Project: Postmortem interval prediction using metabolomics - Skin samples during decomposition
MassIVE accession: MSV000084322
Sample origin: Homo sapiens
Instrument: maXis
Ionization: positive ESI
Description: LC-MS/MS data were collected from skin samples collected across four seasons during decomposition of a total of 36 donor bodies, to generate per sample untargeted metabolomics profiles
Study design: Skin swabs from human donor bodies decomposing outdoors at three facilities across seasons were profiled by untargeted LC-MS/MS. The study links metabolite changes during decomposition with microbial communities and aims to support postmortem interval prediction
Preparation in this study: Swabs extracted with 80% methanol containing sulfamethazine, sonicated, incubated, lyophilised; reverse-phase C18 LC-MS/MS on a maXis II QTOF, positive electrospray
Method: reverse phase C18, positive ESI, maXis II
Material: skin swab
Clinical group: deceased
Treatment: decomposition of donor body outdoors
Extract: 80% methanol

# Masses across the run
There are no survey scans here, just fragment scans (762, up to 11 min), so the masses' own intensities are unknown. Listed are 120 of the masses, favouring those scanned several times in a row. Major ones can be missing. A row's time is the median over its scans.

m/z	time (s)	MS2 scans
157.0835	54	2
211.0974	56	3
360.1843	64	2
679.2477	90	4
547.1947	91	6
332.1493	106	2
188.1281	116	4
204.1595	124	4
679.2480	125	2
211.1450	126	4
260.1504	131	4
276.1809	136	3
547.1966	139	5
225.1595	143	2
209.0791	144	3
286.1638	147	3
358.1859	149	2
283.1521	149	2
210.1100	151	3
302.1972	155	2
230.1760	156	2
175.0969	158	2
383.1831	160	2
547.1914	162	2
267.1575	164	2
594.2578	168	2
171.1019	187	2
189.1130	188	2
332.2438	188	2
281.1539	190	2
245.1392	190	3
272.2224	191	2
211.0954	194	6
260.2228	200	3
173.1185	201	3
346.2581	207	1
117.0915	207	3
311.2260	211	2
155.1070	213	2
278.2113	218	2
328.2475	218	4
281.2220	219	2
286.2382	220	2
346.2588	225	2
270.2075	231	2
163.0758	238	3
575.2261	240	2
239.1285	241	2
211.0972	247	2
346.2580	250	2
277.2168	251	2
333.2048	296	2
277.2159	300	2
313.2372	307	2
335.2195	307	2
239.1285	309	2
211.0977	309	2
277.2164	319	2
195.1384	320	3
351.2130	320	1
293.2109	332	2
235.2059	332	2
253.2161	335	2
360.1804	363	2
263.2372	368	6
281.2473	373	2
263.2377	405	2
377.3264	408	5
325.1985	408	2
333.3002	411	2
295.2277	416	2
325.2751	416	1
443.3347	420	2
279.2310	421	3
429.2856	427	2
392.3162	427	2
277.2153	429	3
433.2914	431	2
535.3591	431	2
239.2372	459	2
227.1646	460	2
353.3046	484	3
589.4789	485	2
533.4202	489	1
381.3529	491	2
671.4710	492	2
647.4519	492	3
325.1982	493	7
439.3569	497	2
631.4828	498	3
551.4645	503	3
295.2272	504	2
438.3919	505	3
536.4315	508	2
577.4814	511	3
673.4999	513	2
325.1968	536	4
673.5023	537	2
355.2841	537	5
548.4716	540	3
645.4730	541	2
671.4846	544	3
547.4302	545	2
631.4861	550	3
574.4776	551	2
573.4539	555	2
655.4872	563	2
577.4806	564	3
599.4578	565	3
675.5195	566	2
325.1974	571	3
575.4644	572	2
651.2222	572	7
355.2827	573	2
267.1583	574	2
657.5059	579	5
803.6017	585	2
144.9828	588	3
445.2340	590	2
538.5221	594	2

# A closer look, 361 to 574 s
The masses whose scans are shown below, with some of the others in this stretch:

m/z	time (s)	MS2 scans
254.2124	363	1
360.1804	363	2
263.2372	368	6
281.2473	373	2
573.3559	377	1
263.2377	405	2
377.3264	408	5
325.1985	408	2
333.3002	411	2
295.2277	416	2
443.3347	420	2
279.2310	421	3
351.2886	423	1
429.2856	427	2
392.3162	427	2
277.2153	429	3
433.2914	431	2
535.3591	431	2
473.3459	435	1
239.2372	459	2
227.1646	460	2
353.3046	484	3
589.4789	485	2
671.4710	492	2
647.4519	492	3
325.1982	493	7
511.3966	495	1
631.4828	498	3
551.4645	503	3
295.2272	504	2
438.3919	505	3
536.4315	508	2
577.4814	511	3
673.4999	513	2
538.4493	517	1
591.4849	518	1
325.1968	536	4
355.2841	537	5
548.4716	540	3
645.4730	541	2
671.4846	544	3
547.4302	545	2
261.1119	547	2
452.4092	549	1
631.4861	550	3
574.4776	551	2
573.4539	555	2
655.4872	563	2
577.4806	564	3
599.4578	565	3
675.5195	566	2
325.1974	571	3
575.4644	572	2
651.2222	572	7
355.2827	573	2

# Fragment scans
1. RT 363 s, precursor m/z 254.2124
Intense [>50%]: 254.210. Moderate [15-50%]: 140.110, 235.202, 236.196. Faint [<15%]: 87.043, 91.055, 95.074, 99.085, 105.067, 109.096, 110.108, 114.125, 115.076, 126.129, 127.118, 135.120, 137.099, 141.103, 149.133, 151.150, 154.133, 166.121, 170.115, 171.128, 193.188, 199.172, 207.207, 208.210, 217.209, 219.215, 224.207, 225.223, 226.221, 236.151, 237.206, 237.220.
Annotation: Tentative composition C15H28NO2+. A better scan would help confirm this.

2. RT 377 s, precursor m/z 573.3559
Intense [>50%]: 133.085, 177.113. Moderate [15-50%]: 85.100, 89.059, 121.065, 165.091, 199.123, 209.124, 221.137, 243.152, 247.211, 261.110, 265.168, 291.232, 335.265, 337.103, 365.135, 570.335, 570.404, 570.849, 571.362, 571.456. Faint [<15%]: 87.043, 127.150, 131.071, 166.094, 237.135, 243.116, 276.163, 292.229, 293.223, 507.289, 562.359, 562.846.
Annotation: Low-mass fragments fit 127.150 C9H19+, 89.059 C4H9O2+, 87.043 C4H7O2+, 85.100 C6H13+. Often a marker: 89.059 (polyethylene glycol unit); isomers are possible.

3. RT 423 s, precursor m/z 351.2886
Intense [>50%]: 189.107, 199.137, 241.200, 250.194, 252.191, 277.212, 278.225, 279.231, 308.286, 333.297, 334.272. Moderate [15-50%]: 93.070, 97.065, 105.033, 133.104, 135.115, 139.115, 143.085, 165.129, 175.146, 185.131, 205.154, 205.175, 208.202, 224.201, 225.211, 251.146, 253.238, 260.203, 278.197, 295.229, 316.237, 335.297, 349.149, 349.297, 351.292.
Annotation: Tentative composition C22H39O3+. A better scan would help confirm this. Some main peaks are unassigned, so the spectrum may be mixed.

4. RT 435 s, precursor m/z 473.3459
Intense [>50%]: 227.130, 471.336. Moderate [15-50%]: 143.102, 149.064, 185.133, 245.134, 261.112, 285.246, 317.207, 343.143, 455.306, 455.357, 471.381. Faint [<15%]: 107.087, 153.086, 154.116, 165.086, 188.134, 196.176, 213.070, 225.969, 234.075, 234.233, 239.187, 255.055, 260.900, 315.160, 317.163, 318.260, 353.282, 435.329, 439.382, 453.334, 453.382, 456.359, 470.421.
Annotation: Low-mass fragments fit 107.087 C8H11+.

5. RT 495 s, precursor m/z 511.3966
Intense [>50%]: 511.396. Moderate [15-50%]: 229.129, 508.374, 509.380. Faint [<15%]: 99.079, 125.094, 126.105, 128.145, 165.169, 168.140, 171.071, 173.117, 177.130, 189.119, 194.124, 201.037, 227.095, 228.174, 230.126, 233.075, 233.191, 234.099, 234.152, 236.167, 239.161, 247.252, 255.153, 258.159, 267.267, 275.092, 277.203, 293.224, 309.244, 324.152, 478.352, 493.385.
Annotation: Mass differences fit H2O to 493.385. Low-mass fragments fit 128.145 C8H18N+.

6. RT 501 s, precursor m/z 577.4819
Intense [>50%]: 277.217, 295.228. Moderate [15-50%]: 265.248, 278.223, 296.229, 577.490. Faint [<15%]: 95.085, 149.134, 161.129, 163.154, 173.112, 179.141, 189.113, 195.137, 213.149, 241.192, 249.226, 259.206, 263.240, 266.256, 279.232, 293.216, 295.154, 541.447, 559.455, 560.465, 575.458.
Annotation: Ion C36H65O5+, likely [M+H]+ of C36H64O5; structure open. Confidence 0.70.
Assigned peaks:
  95.085 C7H11+
  149.134 C11H17+
  189.113 C9H17O4+
  195.137 C12H19O2+
  213.149 C12H21O3+
  259.206 C18H27O+
  277.217 C18H29O2+
  279.232 C18H31O2+
  295.154 C16H23O5+
  295.228 C18H31O3+
  577.490 C36H65O5+ (precursor)

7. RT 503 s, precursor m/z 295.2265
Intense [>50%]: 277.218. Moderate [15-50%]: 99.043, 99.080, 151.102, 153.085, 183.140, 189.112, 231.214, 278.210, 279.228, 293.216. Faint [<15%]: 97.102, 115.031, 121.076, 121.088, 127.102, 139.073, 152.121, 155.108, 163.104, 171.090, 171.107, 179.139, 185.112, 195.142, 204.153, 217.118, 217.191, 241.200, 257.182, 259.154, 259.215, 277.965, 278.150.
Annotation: The ion is C18H31O3+. Some main peaks are unassigned, so the spectrum may be mixed.

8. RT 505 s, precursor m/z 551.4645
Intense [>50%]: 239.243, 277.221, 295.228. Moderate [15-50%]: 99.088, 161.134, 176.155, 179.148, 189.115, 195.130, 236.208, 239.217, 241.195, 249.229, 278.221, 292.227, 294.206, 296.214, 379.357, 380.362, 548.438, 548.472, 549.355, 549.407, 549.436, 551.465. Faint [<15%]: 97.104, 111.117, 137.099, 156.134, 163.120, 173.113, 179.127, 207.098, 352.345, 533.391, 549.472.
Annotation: Tentative composition C34H63O5+. Some main peaks are unassigned, so the spectrum may be mixed.

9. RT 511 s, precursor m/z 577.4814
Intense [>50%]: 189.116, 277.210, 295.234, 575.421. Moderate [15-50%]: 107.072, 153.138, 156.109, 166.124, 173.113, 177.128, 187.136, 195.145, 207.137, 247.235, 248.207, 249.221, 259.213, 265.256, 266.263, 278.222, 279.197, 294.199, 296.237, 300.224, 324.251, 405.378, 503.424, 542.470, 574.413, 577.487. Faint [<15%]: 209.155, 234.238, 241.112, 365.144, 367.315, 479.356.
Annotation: Tentative composition C36H65O5+. A better scan would help confirm this. Some main peaks are unassigned, so the spectrum may be mixed.

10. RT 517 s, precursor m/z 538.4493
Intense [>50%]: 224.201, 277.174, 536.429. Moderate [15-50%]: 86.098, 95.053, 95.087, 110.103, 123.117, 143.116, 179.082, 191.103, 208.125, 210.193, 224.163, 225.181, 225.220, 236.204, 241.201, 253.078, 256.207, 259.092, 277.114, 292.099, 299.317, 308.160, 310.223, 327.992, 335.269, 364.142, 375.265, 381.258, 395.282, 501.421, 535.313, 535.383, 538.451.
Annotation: Tentative composition C32H60NO5+. A better scan would help confirm this. Some main peaks are unassigned, so the spectrum may be mixed.

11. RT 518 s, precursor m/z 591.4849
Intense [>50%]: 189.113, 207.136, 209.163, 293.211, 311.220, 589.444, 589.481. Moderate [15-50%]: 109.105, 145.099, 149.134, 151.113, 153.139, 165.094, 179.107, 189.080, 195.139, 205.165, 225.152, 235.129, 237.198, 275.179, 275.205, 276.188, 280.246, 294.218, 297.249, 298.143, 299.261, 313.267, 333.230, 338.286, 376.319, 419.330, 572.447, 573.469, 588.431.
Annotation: Low-mass fragments fit 151.113 C10H15O+, 149.134 C11H17+.

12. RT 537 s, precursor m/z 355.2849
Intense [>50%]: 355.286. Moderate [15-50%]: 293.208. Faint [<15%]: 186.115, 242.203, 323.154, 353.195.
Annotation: Tentative composition C21H39O4+. A better scan would help confirm this.

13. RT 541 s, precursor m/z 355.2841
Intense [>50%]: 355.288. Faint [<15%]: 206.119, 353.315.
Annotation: Tentative composition C21H39O4+. A better scan would help confirm this.

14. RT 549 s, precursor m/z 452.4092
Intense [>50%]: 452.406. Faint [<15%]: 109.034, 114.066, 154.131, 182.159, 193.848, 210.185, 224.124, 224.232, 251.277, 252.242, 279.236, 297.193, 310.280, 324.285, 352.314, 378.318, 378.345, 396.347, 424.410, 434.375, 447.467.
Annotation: Mass differences fit C4H8 to 396.347. Candidate ion formulas, none certain: C28H54NO3+ 0.24.

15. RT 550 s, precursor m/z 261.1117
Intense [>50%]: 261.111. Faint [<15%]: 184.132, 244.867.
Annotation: The ion is C13H18NaO4+. This ion alone may not settle the call.

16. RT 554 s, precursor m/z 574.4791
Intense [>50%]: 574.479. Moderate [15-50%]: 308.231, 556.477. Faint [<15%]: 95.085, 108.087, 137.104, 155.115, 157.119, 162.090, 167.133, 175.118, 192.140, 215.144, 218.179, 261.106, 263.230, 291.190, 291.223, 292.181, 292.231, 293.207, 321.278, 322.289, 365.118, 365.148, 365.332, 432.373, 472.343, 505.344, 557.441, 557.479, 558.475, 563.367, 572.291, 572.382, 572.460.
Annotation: Tentative composition C36H64NO4+.

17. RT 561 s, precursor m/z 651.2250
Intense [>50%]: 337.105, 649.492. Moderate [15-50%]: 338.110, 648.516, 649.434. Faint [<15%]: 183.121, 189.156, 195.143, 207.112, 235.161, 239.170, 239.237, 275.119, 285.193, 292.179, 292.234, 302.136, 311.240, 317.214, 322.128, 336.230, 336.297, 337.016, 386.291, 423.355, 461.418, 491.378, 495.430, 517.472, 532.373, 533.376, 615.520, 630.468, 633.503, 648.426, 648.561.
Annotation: Tentative composition C36H36NaO10+. A better scan would help confirm this. Confidence 0.74.
Assigned peaks:
  317.214 C20H29O3+

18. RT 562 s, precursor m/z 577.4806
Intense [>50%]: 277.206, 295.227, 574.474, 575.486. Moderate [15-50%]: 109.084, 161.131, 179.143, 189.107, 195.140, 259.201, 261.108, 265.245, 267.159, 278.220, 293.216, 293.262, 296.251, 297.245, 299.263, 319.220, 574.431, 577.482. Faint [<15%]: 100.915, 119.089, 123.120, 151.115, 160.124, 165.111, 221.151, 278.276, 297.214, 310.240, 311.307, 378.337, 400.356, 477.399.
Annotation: Tentative composition C36H65O5+. A better scan would help confirm this. Some main peaks are unassigned, so the spectrum may be mixed.

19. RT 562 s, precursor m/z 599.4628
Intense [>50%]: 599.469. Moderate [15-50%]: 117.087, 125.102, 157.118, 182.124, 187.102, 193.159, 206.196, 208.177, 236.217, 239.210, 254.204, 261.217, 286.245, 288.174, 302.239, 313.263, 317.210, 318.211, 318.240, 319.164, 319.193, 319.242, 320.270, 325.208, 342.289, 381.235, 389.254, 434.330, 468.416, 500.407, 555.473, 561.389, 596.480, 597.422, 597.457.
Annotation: Tentative composition C38H63O5+. A better scan would help confirm this. Some main peaks are unassigned, so the spectrum may be mixed.

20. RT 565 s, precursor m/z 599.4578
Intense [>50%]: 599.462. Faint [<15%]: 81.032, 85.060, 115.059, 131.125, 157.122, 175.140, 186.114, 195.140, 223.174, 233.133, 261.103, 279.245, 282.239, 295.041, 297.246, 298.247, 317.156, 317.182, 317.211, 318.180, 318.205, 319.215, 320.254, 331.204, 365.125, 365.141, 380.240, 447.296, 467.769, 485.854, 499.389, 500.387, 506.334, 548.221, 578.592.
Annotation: Tentative composition C36H64NaO5+. This ion alone may not settle the call.

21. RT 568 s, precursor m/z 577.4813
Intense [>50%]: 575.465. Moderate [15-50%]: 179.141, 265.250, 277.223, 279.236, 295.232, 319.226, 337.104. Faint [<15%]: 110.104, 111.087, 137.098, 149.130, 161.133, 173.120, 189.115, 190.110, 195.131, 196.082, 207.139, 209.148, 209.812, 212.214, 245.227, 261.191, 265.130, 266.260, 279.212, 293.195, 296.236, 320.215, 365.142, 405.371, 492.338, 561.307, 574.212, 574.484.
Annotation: Tentative composition C36H65O5+. A better scan would help confirm this.

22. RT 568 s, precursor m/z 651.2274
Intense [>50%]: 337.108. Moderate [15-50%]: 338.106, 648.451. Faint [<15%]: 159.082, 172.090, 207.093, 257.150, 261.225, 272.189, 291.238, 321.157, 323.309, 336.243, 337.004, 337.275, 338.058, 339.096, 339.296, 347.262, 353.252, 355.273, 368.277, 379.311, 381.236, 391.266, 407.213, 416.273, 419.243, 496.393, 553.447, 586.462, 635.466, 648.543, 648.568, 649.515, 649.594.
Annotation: Not annotated.

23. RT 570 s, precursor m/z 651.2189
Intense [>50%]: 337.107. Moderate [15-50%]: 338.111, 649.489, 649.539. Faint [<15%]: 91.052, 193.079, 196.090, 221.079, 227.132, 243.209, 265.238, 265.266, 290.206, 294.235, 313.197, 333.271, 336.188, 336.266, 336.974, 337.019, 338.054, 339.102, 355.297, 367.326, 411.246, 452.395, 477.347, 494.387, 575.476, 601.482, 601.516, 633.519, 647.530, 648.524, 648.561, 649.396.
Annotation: Tentative composition C36H36NaO10+. Confidence 0.54.

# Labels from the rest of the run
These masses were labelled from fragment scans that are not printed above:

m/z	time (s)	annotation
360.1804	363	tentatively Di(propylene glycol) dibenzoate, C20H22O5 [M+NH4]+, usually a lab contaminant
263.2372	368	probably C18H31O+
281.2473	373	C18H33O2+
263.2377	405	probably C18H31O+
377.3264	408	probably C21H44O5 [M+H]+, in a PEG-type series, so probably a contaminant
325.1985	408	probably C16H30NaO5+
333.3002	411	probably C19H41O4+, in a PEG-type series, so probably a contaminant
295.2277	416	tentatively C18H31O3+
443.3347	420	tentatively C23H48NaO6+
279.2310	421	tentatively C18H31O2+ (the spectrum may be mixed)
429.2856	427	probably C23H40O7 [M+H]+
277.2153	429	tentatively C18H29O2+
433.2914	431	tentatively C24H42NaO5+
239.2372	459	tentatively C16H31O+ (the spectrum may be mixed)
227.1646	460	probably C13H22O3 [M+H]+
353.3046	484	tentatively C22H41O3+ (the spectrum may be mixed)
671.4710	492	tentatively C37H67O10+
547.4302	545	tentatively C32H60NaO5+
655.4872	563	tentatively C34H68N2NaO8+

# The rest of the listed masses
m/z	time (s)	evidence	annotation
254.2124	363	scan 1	tentatively C15H28NO2+
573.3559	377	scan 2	no label
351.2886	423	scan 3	tentatively C22H39O3+ (the spectrum may be mixed)
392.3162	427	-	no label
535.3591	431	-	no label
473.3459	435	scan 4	no label
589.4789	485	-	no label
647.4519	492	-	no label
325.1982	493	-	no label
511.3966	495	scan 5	no label
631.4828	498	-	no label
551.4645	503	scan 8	tentatively C34H63O5+ (the spectrum may be mixed)
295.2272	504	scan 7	probably C18H31O3+ (the spectrum may be mixed)
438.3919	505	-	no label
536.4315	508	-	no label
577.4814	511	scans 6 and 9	probably C36H64O5 [M+H]+
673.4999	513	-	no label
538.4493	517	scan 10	tentatively C32H60NO5+ (the spectrum may be mixed)
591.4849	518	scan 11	no label
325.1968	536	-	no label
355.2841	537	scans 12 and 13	tentatively C21H39O4+
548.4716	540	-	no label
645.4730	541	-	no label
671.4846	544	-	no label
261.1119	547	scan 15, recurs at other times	probably C13H18NaO4+ (perhaps background, or a peak's tail)
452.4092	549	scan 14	no label
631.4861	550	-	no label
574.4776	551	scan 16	tentatively C36H64NO4+
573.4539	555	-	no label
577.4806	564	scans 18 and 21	tentatively C36H65O5+ (the spectrum may be mixed)
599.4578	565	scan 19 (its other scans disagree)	tentatively C38H63O5+ (the spectrum may be mixed)
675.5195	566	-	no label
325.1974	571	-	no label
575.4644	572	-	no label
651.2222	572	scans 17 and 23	tentatively C36H36NaO10+
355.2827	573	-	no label